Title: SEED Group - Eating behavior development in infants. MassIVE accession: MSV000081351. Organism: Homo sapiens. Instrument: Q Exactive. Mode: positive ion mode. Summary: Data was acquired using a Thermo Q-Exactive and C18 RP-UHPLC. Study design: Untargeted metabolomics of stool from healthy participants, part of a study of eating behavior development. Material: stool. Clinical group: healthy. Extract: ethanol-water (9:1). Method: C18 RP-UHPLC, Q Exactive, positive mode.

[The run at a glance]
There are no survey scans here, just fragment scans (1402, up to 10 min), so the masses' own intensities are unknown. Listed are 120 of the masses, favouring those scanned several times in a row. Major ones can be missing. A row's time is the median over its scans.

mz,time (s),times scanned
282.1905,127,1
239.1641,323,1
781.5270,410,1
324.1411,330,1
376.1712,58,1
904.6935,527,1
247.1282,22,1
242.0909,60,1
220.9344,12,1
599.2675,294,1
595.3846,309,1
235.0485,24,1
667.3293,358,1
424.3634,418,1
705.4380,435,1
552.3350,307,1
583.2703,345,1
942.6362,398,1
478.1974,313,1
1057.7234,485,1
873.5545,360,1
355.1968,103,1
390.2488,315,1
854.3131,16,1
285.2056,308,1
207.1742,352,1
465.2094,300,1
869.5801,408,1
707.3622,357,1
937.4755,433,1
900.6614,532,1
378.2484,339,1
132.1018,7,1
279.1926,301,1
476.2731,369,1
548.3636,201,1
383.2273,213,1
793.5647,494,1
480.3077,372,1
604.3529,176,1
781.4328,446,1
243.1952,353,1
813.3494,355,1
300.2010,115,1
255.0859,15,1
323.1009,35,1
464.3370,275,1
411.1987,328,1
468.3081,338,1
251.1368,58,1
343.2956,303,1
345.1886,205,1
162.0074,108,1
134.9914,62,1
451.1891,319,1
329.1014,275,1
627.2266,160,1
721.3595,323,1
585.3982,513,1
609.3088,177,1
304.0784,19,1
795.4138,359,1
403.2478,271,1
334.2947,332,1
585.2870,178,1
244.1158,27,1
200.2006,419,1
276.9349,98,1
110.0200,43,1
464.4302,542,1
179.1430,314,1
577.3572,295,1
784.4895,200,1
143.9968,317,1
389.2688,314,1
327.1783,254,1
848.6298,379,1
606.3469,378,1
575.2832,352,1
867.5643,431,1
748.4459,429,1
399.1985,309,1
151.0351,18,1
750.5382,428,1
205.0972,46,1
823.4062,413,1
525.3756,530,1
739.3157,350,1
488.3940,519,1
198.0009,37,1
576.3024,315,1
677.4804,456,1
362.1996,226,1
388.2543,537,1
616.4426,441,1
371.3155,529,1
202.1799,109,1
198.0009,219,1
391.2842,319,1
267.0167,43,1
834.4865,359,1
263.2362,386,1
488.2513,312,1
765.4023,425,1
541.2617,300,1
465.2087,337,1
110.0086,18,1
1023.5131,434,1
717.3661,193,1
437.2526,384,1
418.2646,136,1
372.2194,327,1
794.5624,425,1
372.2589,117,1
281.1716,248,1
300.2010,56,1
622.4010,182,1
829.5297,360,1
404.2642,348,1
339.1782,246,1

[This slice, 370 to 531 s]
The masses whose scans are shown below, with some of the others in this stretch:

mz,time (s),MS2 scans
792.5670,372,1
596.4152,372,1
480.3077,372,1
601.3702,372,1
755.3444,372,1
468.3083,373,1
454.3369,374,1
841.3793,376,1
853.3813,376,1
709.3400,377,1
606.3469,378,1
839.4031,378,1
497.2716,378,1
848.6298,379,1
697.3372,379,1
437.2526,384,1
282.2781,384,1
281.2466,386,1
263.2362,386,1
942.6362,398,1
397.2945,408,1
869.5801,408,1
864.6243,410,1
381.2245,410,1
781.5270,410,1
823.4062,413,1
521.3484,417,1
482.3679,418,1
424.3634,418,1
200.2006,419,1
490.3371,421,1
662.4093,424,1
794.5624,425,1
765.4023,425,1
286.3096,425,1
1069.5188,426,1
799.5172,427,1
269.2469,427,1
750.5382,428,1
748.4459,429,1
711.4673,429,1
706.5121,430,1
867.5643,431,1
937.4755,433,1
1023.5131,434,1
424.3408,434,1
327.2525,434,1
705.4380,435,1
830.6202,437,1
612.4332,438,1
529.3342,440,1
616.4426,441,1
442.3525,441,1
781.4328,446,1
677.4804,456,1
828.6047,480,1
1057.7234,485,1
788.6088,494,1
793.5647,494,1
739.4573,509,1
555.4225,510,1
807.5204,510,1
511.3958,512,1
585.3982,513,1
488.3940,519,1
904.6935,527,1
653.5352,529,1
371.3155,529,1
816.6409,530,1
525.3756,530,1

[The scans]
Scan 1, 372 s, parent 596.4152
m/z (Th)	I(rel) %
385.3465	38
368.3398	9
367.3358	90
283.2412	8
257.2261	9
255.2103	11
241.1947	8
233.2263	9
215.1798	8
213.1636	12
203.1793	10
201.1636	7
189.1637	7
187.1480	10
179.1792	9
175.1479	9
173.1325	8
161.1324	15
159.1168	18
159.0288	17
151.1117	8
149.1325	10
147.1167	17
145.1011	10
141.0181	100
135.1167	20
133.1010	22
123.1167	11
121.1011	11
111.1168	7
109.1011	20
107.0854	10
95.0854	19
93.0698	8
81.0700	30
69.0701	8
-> Likely formula C33H54O8 ([M+NH4]+, ion C33H58NO8+). (p = 0.71).
Peaks: 69.0701: C5H9+; 81.0700: C6H9+; 93.0698: C7H9+; 95.0854: C7H11+; 107.0854: C8H11+; 109.1011: C8H13+; 111.1168: C8H15+; 121.1011: C9H13+; 123.1167: C9H15+; 135.1167: C10H15+; 141.0181: C6H5O4+; 145.1011: C11H13+; 147.1167: C11H15+; 149.1325: C11H17+; 151.1117: C10H15O+; 159.0288: C6H7O5+; 159.1168: C12H15+; 161.1324: C12H17+; 173.1325: C13H17+; 175.1479: C13H19+; 179.1792: C13H23+; 187.1480: C14H19+; 189.1637: C14H21+; 201.1636: C15H21+; 203.1793: C15H23+; 213.1636: C16H21+; 215.1798: C16H23+; 233.2263: C17H29+; 241.1947: C18H25+; 255.2103: C19H27+; 257.2261: C19H29+; 283.2412: C21H31+; 367.3358: C27H43+; 385.3465: C27H45O+

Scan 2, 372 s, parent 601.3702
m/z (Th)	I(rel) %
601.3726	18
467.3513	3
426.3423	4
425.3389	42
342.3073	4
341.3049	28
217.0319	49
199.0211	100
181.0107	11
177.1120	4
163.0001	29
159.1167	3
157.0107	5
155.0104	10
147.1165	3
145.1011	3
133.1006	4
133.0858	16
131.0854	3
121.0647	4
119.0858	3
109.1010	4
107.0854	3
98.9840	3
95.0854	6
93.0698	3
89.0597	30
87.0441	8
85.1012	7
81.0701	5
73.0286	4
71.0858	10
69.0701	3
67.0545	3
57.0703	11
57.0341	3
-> Comes out with scan 1, and the two masses fit one molecule, C33H54O8, as [M+NH4]+ there and [M+Na]+ here. That would make the ion C33H54NaO8+.
Peaks: 57.0703: C4H9+; 71.0858: C5H11+; 81.0701: C6H9+; 85.1012: C6H13+; 87.0441: C4H7O2+; 95.0854: C7H11+; 157.0107: C4H6NaO5+; 163.0001: C6H4NaO4+; 181.0107: C6H6NaO5+; 199.0211: C6H8NaO6+; 217.0319: C6H10NaO7+; 341.3049: C21H41O3+; 425.3389: C27H46NaO2+ (loss of C6H8O6); 601.3726: C33H54NaO8+ (precursor)
Chance of each structure for C33H54O8 [M+Na]+: CC(C)CC(=O)CC(C)C1CCC2C3CCC4CC(OC5OC(C(=O)O)C(O)C(O)C5O)CCC4(C)C3CCC12C: 0.14; none of these: 0.86

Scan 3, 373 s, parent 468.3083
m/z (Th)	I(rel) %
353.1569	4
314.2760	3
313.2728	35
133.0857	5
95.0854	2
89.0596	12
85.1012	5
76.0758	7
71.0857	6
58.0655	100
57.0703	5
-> The ion is C22H47NO7P+. (p = 0.97). Class: Glycerophospholipids.
Peaks: 57.0703: C4H9+; 58.0655: C3H8N+; 71.0857: C5H11+; 76.0758: C3H10NO+; 85.1012: C6H13+; 89.0596: C4H9O2+; 313.2728: C19H37O3+ (loss of C3H10NO4P)

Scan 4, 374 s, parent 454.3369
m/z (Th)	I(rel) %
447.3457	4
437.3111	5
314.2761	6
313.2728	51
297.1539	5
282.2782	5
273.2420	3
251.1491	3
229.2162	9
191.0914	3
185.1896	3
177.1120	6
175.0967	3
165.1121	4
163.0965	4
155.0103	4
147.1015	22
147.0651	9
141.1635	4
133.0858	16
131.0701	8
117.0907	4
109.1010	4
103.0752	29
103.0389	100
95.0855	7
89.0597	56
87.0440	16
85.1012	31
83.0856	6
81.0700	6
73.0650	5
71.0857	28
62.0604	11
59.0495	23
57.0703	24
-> Likely formula C22H44O8 ([M+NH4]+, ion C22H48NO8+). (p = 0.96). Class: Carboxylic acids and derivatives.
Peaks: 57.0703: C4H9+; 59.0495: C3H7O+; 71.0857: C5H11+; 73.0650: C4H9O+; 81.0700: C6H9+; 83.0856: C6H11+; 85.1012: C6H13+; 87.0440: C4H7O2+; 89.0597: C4H9O2+; 95.0855: C7H11+; 103.0389: C4H7O3+; 103.0752: C5H11O2+; 109.1010: C8H13+; 131.0701: C6H11O3+; 147.0651: C6H11O4+; 147.1015: C7H15O3+; 165.1121: C7H17O4+; 177.1120: C8H17O4+; 229.2162: C14H29O2+; 297.1539: C12H25O8+ (loss of C10H23N); 313.2728: C19H37O3+; 437.3111: C22H45O8+ (loss of NH3)
Chance of each structure for C22H44O8 [M+NH4]+: CCCCCCCCCCOCCOCCOCCOCCOCCOCC(=O)O: 0.24; none of these: 0.76

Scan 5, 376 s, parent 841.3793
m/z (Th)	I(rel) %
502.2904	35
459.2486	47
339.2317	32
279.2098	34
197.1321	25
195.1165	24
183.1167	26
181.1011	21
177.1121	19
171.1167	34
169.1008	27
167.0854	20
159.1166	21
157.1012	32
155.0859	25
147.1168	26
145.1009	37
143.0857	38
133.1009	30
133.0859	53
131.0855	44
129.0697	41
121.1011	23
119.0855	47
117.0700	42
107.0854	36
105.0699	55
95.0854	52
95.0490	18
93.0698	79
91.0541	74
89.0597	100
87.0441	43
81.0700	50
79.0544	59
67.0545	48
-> Low-mass fragments fit 171.1167 C13H15+, 169.1008 C13H13+, 159.1166 C12H15+, 157.1012 C12H13+, 155.0859 C12H11+, 147.1168 C11H15+, 145.1009 C11H13+, 143.0857 C11H11+, 131.0855 C10H11+, 129.0697 C10H9+, 121.1011 C9H13+, 119.0855 C9H11+, 117.0700 C9H9+, 107.0854 C8H11+, 105.0699 C8H9+, 95.0854 C7H11+, 93.0698 C7H9+, 91.0541 C7H7+, 89.0597 C4H9O2+, 87.0441 C4H7O2+, 81.0700 C6H9+, 79.0544 C6H7+, 67.0545 C5H7+. Often a marker: 91.0541 (benzyl or tropylium), 89.0597 (polyethylene glycol unit); isomers are possible.

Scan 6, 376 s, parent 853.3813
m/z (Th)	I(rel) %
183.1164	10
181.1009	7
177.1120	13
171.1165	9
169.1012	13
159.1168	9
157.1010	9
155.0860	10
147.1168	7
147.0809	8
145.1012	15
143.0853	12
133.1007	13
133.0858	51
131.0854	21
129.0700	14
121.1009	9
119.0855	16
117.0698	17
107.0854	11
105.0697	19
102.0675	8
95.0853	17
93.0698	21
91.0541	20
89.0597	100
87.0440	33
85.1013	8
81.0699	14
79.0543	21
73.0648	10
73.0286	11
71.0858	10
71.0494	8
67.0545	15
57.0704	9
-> Low-mass fragments fit 171.1165 C13H15+, 169.1012 C13H13+, 159.1168 C12H15+, 157.1010 C12H13+, 155.0860 C12H11+, 147.1168 C11H15+, 145.1012 C11H13+, 143.0853 C11H11+, 131.0854 C10H11+, 129.0700 C10H9+, 121.1009 C9H13+, 119.0855 C9H11+, 117.0698 C9H9+, 107.0854 C8H11+, 105.0697 C8H9+, 95.0853 C7H11+, 93.0698 C7H9+, 91.0541 C7H7+, 89.0597 C4H9O2+, 87.0440 C4H7O2+, 85.1013 C6H13+, 81.0699 C6H9+, 79.0543 C6H7+, 73.0648 C4H9O+, 73.0286 C3H5O2+, 71.0858 C5H11+, 71.0494 C4H7O+, 67.0545 C5H7+, 57.0704 C4H9+. Often a marker: 91.0541 (benzyl or tropylium), 89.0597 (polyethylene glycol unit); isomers are possible.

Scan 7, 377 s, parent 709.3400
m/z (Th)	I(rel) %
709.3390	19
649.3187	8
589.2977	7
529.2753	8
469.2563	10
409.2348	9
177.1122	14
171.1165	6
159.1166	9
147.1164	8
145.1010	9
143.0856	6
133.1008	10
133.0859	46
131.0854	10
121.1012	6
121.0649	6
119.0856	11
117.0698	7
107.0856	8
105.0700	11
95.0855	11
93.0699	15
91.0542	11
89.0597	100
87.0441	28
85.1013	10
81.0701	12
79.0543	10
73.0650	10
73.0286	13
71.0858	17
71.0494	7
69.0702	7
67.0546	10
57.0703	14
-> Low-mass fragments fit 171.1165 C13H15+, 159.1166 C12H15+, 147.1164 C11H15+, 145.1010 C11H13+, 143.0856 C11H11+, 131.0854 C10H11+, 121.1012 C9H13+, 121.0649 C8H9O+, 119.0856 C9H11+, 117.0698 C9H9+, 107.0856 C8H11+, 105.0700 C8H9+, 95.0855 C7H11+, 93.0699 C7H9+, 91.0542 C7H7+, 89.0597 C4H9O2+, 87.0441 C4H7O2+, 85.1013 C6H13+, 81.0701 C6H9+, 79.0543 C6H7+, 73.0650 C4H9O+, 73.0286 C3H5O2+, 71.0858 C5H11+, 71.0494 C4H7O+, 69.0702 C5H9+, 67.0546 C5H7+, 57.0703 C4H9+. Often a marker: 89.0597 (polyethylene glycol unit); isomers are possible. Ranked ion formulas (unconfirmed): C31H53N2O16+ 0.15; C36H53O14+ 0.15.

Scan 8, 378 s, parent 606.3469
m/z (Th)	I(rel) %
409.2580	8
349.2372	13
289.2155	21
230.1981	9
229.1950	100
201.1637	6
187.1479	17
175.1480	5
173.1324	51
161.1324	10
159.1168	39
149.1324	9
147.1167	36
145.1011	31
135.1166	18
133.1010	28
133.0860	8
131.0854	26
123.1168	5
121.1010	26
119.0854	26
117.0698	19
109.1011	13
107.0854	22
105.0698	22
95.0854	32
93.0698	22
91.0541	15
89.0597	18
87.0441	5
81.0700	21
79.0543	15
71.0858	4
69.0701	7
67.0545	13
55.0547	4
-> Low-mass fragments fit 173.1324 C13H17+, 161.1324 C12H17+, 159.1168 C12H15+, 149.1324 C11H17+, 147.1167 C11H15+, 145.1011 C11H13+, 135.1166 C10H15+, 131.0854 C10H11+, 121.1010 C9H13+, 119.0854 C9H11+, 117.0698 C9H9+, 109.1011 C8H13+, 107.0854 C8H11+, 105.0698 C8H9+, 95.0854 C7H11+, 93.0698 C7H9+, 91.0541 C7H7+, 89.0597 C4H9O2+, 87.0441 C4H7O2+, 81.0700 C6H9+, 79.0543 C6H7+, 69.0701 C5H9+, 67.0545 C5H7+. Often a marker: 89.0597 (polyethylene glycol unit); isomers are possible. Ranked ion formulas (unconfirmed): C29H52NO12+ 0.48.

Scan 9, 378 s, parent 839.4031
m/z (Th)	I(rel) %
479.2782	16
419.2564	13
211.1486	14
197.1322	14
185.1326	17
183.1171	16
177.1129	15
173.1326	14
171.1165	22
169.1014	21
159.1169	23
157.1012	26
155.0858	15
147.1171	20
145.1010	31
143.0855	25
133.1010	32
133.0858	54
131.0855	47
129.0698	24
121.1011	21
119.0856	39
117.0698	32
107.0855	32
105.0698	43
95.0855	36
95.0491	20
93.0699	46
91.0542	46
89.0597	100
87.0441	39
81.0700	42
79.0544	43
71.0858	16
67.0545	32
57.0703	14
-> Low-mass fragments fit 173.1326 C13H17+, 171.1165 C13H15+, 169.1014 C13H13+, 159.1169 C12H15+, 157.1012 C12H13+, 155.0858 C12H11+, 147.1171 C11H15+, 145.1010 C11H13+, 143.0855 C11H11+, 131.0855 C10H11+, 129.0698 C10H9+, 121.1011 C9H13+, 119.0856 C9H11+, 117.0698 C9H9+, 107.0855 C8H11+, 105.0698 C8H9+, 95.0855 C7H11+, 95.0491 C6H7O+, 93.0699 C7H9+, 91.0542 C7H7+, 89.0597 C4H9O2+, 87.0441 C4H7O2+, 81.0700 C6H9+, 79.0544 C6H7+, 71.0858 C5H11+, 67.0545 C5H7+, 57.0703 C4H9+. Often a marker: 91.0542 (benzyl or tropylium), 89.0597 (polyethylene glycol unit); isomers are possible.

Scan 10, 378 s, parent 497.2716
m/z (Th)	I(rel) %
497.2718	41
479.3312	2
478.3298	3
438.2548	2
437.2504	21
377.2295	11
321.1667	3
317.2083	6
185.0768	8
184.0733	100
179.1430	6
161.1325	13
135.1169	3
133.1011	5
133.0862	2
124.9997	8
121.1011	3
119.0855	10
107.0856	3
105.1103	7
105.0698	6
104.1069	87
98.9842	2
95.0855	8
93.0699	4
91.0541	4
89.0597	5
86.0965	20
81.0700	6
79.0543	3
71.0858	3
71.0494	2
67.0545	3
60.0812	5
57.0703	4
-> Losses from the precursor: C2H4O2 to 437.2504. Low-mass fragments fit 161.1325 C12H17+, 119.0855 C9H11+, 105.0698 C8H9+, 104.1069 C5H14NO+, 95.0855 C7H11+, 89.0597 C4H9O2+, 86.0965 C5H12N+, 81.0700 C6H9+, 60.0812 C3H10N+. Often a marker: 104.1069 (choline); isomers are possible.

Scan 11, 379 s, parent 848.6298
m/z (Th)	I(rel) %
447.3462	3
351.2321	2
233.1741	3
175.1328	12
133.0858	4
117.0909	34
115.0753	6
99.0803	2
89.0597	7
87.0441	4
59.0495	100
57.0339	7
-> Likely CC(O)COC(C)COC(C)COC(C)COC(C)COC(C)COC(C)COC(C)COC(C)COC(C)COC(C)COC(C)COC(C)COC(C)CO (C42H86O15, [M+NH4]+). (p = 0.78). Class: Organooxygen compounds.
Peaks: 57.0339: C3H5O+; 59.0495: C3H7O+; 87.0441: C4H7O2+; 89.0597: C4H9O2+; 115.0753: C6H11O2+; 117.0909: C6H13O2+; 175.1328: C9H19O3+
Chance of each structure for C42H86O15 [M+NH4]+: CC(O)COC(C)COC(C)COC(C)COC(C)COC(C)COC(C)COC(C)COC(C)COC(C)COC(C)COC(C)COC(C)COC(C)CO: 0.78; none of these: 0.22

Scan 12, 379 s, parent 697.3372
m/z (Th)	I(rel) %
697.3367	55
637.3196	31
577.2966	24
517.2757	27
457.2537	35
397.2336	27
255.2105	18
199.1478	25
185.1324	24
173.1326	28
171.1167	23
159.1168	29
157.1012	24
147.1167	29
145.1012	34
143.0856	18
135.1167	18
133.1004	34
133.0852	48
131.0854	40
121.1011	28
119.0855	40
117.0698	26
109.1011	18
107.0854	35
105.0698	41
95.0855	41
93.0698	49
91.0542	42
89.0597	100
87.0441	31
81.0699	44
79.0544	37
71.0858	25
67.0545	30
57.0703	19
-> Losses from the precursor: C6H12O6 to 517.2757. Low-mass fragments fit 173.1326 C13H17+, 171.1167 C13H15+, 159.1168 C12H15+, 157.1012 C12H13+, 147.1167 C11H15+, 145.1012 C11H13+, 143.0856 C11H11+, 135.1167 C10H15+, 131.0854 C10H11+, 121.1011 C9H13+, 119.0855 C9H11+, 117.0698 C9H9+, 109.1011 C8H13+, 107.0854 C8H11+, 105.0698 C8H9+, 95.0855 C7H11+, 93.0698 C7H9+, 91.0542 C7H7+, 89.0597 C4H9O2+, 87.0441 C4H7O2+, 81.0699 C6H9+, 79.0544 C6H7+, 71.0858 C5H11+, 67.0545 C5H7+, 57.0703 C4H9+. Often a marker: 91.0542 (benzyl or tropylium), 89.0597 (polyethylene glycol unit); isomers are possible. Ranked ion formulas (unconfirmed): C42H49O9+ 0.44; C30H53N2O16+ 0.15.

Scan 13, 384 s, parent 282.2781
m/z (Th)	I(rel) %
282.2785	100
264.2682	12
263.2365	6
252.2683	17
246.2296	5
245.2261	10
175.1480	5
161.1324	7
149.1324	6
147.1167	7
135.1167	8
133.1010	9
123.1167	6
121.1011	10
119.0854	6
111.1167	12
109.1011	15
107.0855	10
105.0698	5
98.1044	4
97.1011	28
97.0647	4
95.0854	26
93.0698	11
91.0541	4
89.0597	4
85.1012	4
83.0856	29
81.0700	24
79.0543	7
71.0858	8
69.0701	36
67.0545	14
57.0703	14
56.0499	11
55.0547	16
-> The ion is C18H36NO+. (p = 1.00).
Peaks: 55.0547: C4H7+; 56.0499: C3H6N+; 57.0703: C4H9+; 67.0545: C5H7+; 69.0701: C5H9+; 71.0858: C5H11+; 79.0543: C6H7+; 81.0700: C6H9+; 83.0856: C6H11+ (loss of C12H25NO); 85.1012: C6H13+ (loss of C12H23NO); 91.0541: C7H7+; 93.0698: C7H9+; 95.0854: C7H11+ (loss of C11H25NO); 97.0647: C6H9O+ (loss of C12H27N); 97.1011: C7H13+ (loss of C11H23NO); 105.0698: C8H9+; 107.0855: C8H11+; 109.1011: C8H13+ (loss of C10H23NO); 111.1167: C8H15+ (loss of C10H21NO); 119.0854: C9H11+; 121.1011: C9H13+; 123.1167: C9H15+ (loss of C9H21NO); 135.1167: C10H15+; 147.1167: C11H15+; 149.1324: C11H17+; 252.2683: C17H34N+ (loss of CH2O); 264.2682: C18H34N+ (loss of H2O); 282.2785: C18H36NO+ (precursor)

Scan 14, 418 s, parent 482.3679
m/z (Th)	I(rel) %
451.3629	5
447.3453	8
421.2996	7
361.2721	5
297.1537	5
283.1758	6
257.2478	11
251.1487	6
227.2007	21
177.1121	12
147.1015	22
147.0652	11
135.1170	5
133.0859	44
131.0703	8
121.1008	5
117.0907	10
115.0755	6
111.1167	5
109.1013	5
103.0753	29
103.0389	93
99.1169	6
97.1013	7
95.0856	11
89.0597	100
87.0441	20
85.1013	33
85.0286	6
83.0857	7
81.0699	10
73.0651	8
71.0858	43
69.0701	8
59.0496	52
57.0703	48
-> Likely formula C24H48O8 ([M+NH4]+, ion C24H52NO8+). (p = 0.96).
Peaks: 57.0703: C4H9+; 59.0496: C3H7O+; 69.0701: C5H9+; 71.0858: C5H11+; 73.0651: C4H9O+; 81.0699: C6H9+; 83.0857: C6H11+; 85.0286: C4H5O2+; 85.1013: C6H13+; 87.0441: C4H7O2+; 89.0597: C4H9O2+; 95.0856: C7H11+; 97.1013: C7H13+; 99.1169: C7H15+; 103.0389: C4H7O3+; 103.0753: C5H11O2+; 109.1013: C8H13+; 111.1167: C8H15+; 115.0755: C6H11O2+; 117.0907: C6H13O2+; 121.1008: C9H13+; 131.0703: C6H11O3+; 135.1170: C10H15+; 147.0652: C6H11O4+; 147.1015: C7H15O3+; 177.1121: C8H17O4+; 227.2007: C14H27O2+; 251.1487: C11H23O6+; 257.2478: C16H33O2+; 283.1758: C12H27O7+ (loss of C12H25NO); 297.1537: C12H25O8+ (loss of C12H27N)
Chance of each structure for C24H48O8 [M+NH4]+: 3,6,9,12,15,18-Hexaoxatriacontanoic acid, CCCCCCCCCCCCOCCOCCOCCOCCOCCOCC(=O)O: 0.24; CCCCCCCCOCCOCCOCCOCCOCCOCC(=O)OC(C)(C)C: 0.07; none of these: 0.69

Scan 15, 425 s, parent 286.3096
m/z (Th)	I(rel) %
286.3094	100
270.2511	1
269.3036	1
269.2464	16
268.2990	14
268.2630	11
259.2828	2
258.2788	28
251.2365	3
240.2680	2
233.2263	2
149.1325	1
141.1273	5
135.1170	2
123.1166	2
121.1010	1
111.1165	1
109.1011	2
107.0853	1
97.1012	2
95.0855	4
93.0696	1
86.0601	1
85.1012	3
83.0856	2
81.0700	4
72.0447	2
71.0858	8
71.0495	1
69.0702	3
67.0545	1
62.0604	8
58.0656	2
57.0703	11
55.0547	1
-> Likely formula C18H39NO ([M+H]+, ion C18H40NO+). (p = 0.94).
Peaks: 55.0547: C4H7+; 57.0703: C4H9+; 58.0656: C3H8N+; 62.0604: C2H8NO+; 67.0545: C5H7+; 69.0702: C5H9+; 71.0495: C4H7O+; 71.0858: C5H11+; 81.0700: C6H9+; 83.0856: C6H11+; 85.1012: C6H13+; 95.0855: C7H11+; 97.1012: C7H13+; 109.1011: C8H13+; 123.1166: C9H15+; 141.1273: C9H17O+; 240.2680: C16H34N+ (loss of C2H6O); 258.2788: C16H36NO+ (loss of C2H4); 268.2990: C18H38N+ (loss of H2O); 286.3094: C18H40NO+ (precursor)

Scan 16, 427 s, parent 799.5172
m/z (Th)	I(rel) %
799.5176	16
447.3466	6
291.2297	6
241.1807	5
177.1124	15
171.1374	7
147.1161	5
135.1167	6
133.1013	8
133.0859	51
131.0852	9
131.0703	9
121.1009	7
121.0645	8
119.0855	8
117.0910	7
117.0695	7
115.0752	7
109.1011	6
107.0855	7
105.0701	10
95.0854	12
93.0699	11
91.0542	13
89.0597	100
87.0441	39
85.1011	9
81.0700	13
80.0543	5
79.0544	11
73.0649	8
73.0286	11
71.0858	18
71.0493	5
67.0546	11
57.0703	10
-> Low-mass fragments fit 147.1161 C11H15+, 135.1167 C10H15+, 131.0852 C10H11+, 131.0703 C6H11O3+, 121.1009 C9H13+, 119.0855 C9H11+, 117.0910 C6H13O2+, 117.0695 C9H9+, 109.1011 C8H13+, 107.0855 C8H11+, 105.0701 C8H9+, 95.0854 C7H11+, 93.0699 C7H9+, 91.0542 C7H7+, 89.0597 C4H9O2+, 87.0441 C4H7O2+, 85.1011 C6H13+, 81.0700 C6H9+, 79.0544 C6H7+, 73.0649 C4H9O+, 73.0286 C3H5O2+, 71.0858 C5H11+, 71.0493 C4H7O+, 67.0546 C5H7+, 57.0703 C4H9+. Often a marker: 89.0597 (polyethylene glycol unit); isomers are possible.

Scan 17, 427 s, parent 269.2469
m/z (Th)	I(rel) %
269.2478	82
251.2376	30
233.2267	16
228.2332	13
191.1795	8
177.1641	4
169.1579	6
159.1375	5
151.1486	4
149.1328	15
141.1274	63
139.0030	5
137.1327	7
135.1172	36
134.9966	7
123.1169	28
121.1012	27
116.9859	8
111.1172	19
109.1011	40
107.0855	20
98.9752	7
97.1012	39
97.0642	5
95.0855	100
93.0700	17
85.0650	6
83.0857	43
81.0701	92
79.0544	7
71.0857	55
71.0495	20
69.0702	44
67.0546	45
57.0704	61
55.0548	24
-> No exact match. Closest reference: FA 16:1 ([M+H]+ 255.2319), shifted by +14.0157 (+CH2). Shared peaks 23, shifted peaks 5. Likely C17H32O2, observed as [M+H]+. Reads as one more CH2 (methylated form or homolog). The link is tentative.
Peaks: 55.0548: C4H7+; 57.0704: C4H9+; 67.0546: C5H7+; 69.0702: C5H9+; 71.0495: C4H7O+ (loss of C13H26O); 71.0857: C5H11+ (loss of C12H22O2); 79.0544: C6H7+; 81.0701: C6H9+ (loss of C11H24O2); 83.0857: C6H11+ (loss of C11H22O2); 85.0650: C5H9O+ (loss of C12H24O); 93.0700: C7H9+; 95.0855: C7H11+ (loss of C10H22O2); 97.0642: C6H9O+ (loss of C11H24O); 97.1012: C7H13+ (loss of C10H20O2); 107.0855: C8H11+; 109.1011: C8H13+ (loss of C9H20O2); 111.1172: C8H15+ (loss of C9H18O2); 121.1012: C9H13+; 123.1169: C9H15+ (loss of C8H18O2); 135.1172: C10H15+; 137.1327: C10H17+ (loss of C7H16O2); 141.1274: C9H17O+ (loss of C8H16O); 151.1486: C11H19+ (loss of C6H14O2); 191.1795: C14H23+; 233.2267: C17H29+ (loss of 2 H2O); 251.2376: C17H31O+ (loss of H2O); 269.2478: C17H33O2+ (precursor)

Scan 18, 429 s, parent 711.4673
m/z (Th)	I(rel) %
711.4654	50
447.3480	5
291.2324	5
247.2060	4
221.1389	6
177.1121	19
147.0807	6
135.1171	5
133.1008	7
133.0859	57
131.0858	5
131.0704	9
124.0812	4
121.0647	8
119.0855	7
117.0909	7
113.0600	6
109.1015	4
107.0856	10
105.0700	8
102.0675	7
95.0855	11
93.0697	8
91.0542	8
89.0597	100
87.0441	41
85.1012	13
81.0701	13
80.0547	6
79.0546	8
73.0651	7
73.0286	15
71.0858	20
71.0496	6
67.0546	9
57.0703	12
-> [M+Na]+ of C37H68O11; a weak lead is CCCCCCCCCc1ccc(OCCOCCOCCOCCOCCOCCOCCOCCOCCOCCOCC)cc1 or something close to it. Another ion of the same compound would help confirm this. (p = 0.51).
Peaks: 57.0703: C4H9+; 67.0546: C5H7+; 71.0496: C4H7O+; 71.0858: C5H11+; 73.0286: C3H5O2+; 73.0651: C4H9O+; 79.0546: C6H7+; 81.0701: C6H9+; 85.1012: C6H13+; 87.0441: C4H7O2+; 91.0542: C7H7+; 93.0697: C7H9+; 95.0855: C7H11+; 105.0700: C8H9+; 107.0856: C8H11+; 109.1015: C8H13+; 113.0600: C6H9O2+; 117.0909: C6H13O2+; 119.0855: C9H11+; 121.0647: C8H9O+; 131.0704: C6H11O3+; 131.0858: C10H11+; 135.1171: C10H15+; 147.0807: C10H11O+; 291.2324: C19H31O2+; 447.3480: C28H47O4+; 711.4654: C37H68NaO11+ (precursor)

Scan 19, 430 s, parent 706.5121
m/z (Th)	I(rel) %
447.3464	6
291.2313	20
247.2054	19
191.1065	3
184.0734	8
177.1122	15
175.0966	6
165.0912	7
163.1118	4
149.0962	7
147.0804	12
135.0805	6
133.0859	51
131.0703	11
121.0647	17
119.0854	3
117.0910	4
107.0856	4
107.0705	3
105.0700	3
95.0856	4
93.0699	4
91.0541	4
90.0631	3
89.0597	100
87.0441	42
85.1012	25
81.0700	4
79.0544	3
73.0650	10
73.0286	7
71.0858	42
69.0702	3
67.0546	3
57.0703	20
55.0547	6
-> Elutes with scan 18, and the two masses fit one molecule, C37H68O11, as [M+Na]+ there and [M+NH4]+ here. [M+NH4]+ of C37H68O11; a weak lead is CCCCCCCCCc1ccc(OCCOCCOCCOCCOCCOCCOCCOCCOCCOCCOCC)cc1 or something close to it. (p = 0.52).
Peaks: 55.0547: C4H7+; 57.0703: C4H9+; 71.0858: C5H11+; 73.0286: C3H5O2+; 73.0650: C4H9O+; 81.0700: C6H9+; 85.1012: C6H13+; 87.0441: C4H7O2+; 91.0541: C7H7+; 93.0699: C7H9+; 95.0856: C7H11+; 107.0856: C8H11+; 121.0647: C8H9O+; 131.0703: C6H11O3+; 135.0805: C9H11O+; 147.0804: C10H11O+; 149.0962: C10H13O+; 165.0912: C10H13O2+; 175.0966: C8H15O4+; 247.2054: C17H27O+; 291.2313: C19H31O2+
Chance of each structure for C37H68O11 [M+NH4]+: CCCCCCCCCc1ccc(OCCOCCOCCOCCOCCOCCOCCOCCOCCOCCOCC)cc1: 0.23; CCCCCCCCCCCc1ccc(OCCOCCOCCOCCOCCOCCOCCOCCOCCOCCO)cc1 (in silico): 0.04; none of these: 0.73

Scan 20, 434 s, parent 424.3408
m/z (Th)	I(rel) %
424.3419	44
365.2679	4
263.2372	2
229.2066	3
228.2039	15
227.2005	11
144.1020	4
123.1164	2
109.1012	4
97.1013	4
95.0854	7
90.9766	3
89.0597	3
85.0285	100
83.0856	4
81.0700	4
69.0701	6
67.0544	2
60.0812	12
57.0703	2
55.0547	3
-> acylcarnitine; CAR 18:2; C25H45NO4; [M+H]+.
Peaks: 60.0812: C3H10N+; 69.0701: C5H9+; 81.0700: C6H9+; 83.0856: C6H11+; 85.0285: C4H5O2+; 95.0854: C7H11+; 109.1012: C8H13+; 144.1020: C7H14NO2+; 227.2005: C14H27O2+ (loss of C11H19NO2); 424.3419: C25H46NO4+ (precursor)

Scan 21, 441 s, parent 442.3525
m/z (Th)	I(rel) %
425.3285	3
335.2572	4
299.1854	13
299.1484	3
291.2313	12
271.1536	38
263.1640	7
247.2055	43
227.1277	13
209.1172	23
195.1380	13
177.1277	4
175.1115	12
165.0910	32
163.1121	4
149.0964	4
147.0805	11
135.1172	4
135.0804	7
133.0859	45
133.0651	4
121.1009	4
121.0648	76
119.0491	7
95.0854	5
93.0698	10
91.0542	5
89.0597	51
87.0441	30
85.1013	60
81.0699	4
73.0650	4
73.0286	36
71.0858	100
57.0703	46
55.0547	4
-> Likely formula C25H44O5 ([M+NH4]+, ion C25H48NO5+). (p = 0.96).
Peaks: 55.0547: C4H7+; 57.0703: C4H9+; 71.0858: C5H11+; 73.0286: C3H5O2+; 73.0650: C4H9O+; 81.0699: C6H9+; 85.1013: C6H13+; 87.0441: C4H7O2+; 91.0542: C7H7+; 93.0698: C7H9+; 95.0854: C7H11+; 119.0491: C8H7O+; 121.0648: C8H9O+; 135.0804: C9H11O+; 147.0805: C10H11O+; 163.1121: C11H15O+; 165.0910: C10H13O2+; 175.1115: C12H15O+; 195.1380: C12H19O2+; 209.1172: C12H17O3+; 227.1277: C12H19O4+; 271.1536: C14H23O5+ (loss of C11H25N); 299.1854: C16H27O5+ (loss of C9H21N)

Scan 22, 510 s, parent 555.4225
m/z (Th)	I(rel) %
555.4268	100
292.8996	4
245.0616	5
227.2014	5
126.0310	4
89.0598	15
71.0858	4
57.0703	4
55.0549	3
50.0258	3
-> Low-mass fragments fit 89.0598 C4H9O2+, 71.0858 C5H11+, 57.0703 C4H9+, 55.0549 C4H7+. Often a marker: 89.0598 (polyethylene glycol unit); isomers are possible.

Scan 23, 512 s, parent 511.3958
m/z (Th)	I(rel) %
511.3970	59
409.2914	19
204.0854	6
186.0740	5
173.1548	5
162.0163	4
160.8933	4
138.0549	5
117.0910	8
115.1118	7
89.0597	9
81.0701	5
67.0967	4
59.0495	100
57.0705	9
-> Likely formula C28H56O6 ([M+Na]+, ion C28H56NaO6+). Another ion of the same compound would help confirm this. (p = 0.76).
Peaks: 57.0705: C4H9+; 59.0495: C3H7O+; 81.0701: C6H9+; 115.1118: C7H15O+; 117.0910: C6H13O2+; 409.2914: C22H42NaO5+ (loss of C6H14O); 511.3970: C28H56NaO6+ (precursor)

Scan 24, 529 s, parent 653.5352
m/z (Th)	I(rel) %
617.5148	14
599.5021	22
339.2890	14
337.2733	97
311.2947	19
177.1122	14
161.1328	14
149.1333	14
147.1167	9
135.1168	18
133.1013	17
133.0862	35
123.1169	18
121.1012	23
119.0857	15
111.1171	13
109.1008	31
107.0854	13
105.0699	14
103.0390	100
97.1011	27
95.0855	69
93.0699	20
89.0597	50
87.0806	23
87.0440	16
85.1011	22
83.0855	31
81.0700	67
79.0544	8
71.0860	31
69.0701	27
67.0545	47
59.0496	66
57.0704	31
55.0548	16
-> Best ion formula, uncertain: C39H73O7+.
Peaks: 55.0548: C4H7+; 57.0704: C4H9+; 59.0496: C3H7O+; 67.0545: C5H7+; 69.0701: C5H9+; 71.0860: C5H11+; 79.0544: C6H7+; 81.0700: C6H9+; 83.0855: C6H11+; 85.1011: C6H13+; 87.0440: C4H7O2+; 87.0806: C5H11O+; 93.0699: C7H9+; 95.0855: C7H11+; 97.1011: C7H13+; 103.0390: C4H7O3+; 105.0699: C8H9+; 107.0854: C8H11+; 109.1008: C8H13+; 111.1171: C8H15+; 119.0857: C9H11+; 121.1012: C9H13+; 123.1169: C9H15+; 135.1168: C10H15+; 147.1167: C11H15+; 149.1333: C11H17+; 161.1328: C12H17+; 311.2947: C20H39O2+; 337.2733: C21H37O3+; 339.2890: C21H39O3+; 599.5021: C39H67O4+ (loss of 3 H2O); 617.5148: C39H69O5+ (loss of 2 H2O)

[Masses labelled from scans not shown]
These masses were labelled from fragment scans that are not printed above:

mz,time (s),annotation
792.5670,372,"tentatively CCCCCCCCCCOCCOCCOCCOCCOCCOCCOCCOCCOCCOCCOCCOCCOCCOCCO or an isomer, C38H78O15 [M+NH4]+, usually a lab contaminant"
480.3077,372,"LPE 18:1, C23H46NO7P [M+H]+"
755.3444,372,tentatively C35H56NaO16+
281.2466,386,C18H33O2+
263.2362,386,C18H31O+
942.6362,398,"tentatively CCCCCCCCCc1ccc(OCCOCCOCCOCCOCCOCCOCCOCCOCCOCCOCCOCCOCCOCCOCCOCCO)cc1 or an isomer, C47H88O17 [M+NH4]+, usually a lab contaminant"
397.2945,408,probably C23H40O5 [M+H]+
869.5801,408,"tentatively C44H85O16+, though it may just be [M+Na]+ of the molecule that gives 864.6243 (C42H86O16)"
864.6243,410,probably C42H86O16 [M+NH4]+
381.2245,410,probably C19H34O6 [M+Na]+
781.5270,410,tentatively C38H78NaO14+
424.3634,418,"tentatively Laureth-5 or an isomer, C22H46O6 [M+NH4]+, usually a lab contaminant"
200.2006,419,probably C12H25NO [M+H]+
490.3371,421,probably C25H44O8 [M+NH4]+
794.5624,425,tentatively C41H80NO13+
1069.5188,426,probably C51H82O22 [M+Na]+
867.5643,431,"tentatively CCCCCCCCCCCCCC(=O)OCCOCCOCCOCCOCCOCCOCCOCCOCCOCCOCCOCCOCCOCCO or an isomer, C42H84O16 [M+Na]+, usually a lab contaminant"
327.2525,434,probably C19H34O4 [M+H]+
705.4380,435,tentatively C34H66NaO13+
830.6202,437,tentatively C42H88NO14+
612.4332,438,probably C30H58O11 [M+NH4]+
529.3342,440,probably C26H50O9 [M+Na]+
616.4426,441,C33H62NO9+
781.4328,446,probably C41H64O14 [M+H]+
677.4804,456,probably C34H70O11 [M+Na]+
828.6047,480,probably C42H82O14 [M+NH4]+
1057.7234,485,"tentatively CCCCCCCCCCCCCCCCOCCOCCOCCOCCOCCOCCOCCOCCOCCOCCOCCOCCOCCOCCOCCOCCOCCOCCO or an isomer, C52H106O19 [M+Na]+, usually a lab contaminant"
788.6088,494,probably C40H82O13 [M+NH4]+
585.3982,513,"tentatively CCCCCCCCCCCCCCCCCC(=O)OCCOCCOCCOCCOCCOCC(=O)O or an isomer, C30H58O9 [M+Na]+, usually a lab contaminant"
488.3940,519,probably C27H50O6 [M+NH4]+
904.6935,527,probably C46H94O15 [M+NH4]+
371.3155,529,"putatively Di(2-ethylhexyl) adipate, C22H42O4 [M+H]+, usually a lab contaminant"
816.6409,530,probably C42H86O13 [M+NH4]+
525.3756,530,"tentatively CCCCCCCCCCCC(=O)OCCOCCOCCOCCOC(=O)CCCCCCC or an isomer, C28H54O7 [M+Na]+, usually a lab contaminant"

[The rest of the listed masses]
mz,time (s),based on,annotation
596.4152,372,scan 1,probably C33H54O8 [M+NH4]+
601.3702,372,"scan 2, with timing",probably [M+Na]+ of the molecule that gives 596.4152 (C33H54O8)
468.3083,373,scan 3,C22H47NO7P+
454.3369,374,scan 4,probably C22H44O8 [M+NH4]+
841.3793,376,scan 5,unassigned
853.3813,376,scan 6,unassigned
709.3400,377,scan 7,unassigned
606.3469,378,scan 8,unassigned
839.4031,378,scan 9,unassigned
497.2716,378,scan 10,unassigned
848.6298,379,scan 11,"likely CC(O)COC(C)COC(C)COC(C)COC(C)COC(C)COC(C)COC(C)COC(C)COC(C)COC(C)COC(C)COC(C)COC(C)CO, C42H86O15 [M+NH4]+, usually a lab contaminant"
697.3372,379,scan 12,unassigned
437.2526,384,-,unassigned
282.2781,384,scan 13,C18H36NO+
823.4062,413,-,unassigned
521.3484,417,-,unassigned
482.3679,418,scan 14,probably C24H48O8 [M+NH4]+
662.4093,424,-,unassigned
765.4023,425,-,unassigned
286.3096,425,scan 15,probably C18H39NO [M+H]+
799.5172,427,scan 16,unassigned
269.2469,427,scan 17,probably C17H32O2 [M+H]+
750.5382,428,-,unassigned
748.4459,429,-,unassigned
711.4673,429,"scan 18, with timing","probably [M+Na]+ of the molecule that gives 706.5121 (C37H68O11), usually a lab contaminant"
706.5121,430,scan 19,"tentatively CCCCCCCCCc1ccc(OCCOCCOCCOCCOCCOCCOCCOCCOCCOCCOCC)cc1 or an isomer, C37H68O11 [M+NH4]+, usually a lab contaminant"
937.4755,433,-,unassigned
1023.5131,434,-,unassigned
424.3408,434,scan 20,"CAR 18:2, C25H45NO4 [M+H]+"
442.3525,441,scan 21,probably C25H44O5 [M+NH4]+
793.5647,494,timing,probably [M+Na]+ of the molecule that gives 788.6088 (C40H82O13)
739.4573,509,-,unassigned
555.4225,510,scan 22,unassigned
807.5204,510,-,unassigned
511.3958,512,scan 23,probably C28H56O6 [M+Na]+
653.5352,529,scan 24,tentatively C39H73O7+

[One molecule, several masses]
- At 372 s, 2 masses probably come from one molecule, C33H54O8: 596.4152 [M+NH4]+ and 601.3702 [M+Na]+.
- At 430 s, 2 masses probably come from one molecule, tentatively CCCCCCCCCc1ccc(OCCOCCOCCOCCOCCOCCOCCOCCOCCOCCOCC)cc1 or an isomer (C37H68O11), usually a lab contaminant: 706.5121 [M+NH4]+ and 711.4673 [M+Na]+.
- At 494 s, 2 masses probably come from one molecule, C40H82O13: 788.6088 [M+NH4]+ and 793.5647 [M+Na]+.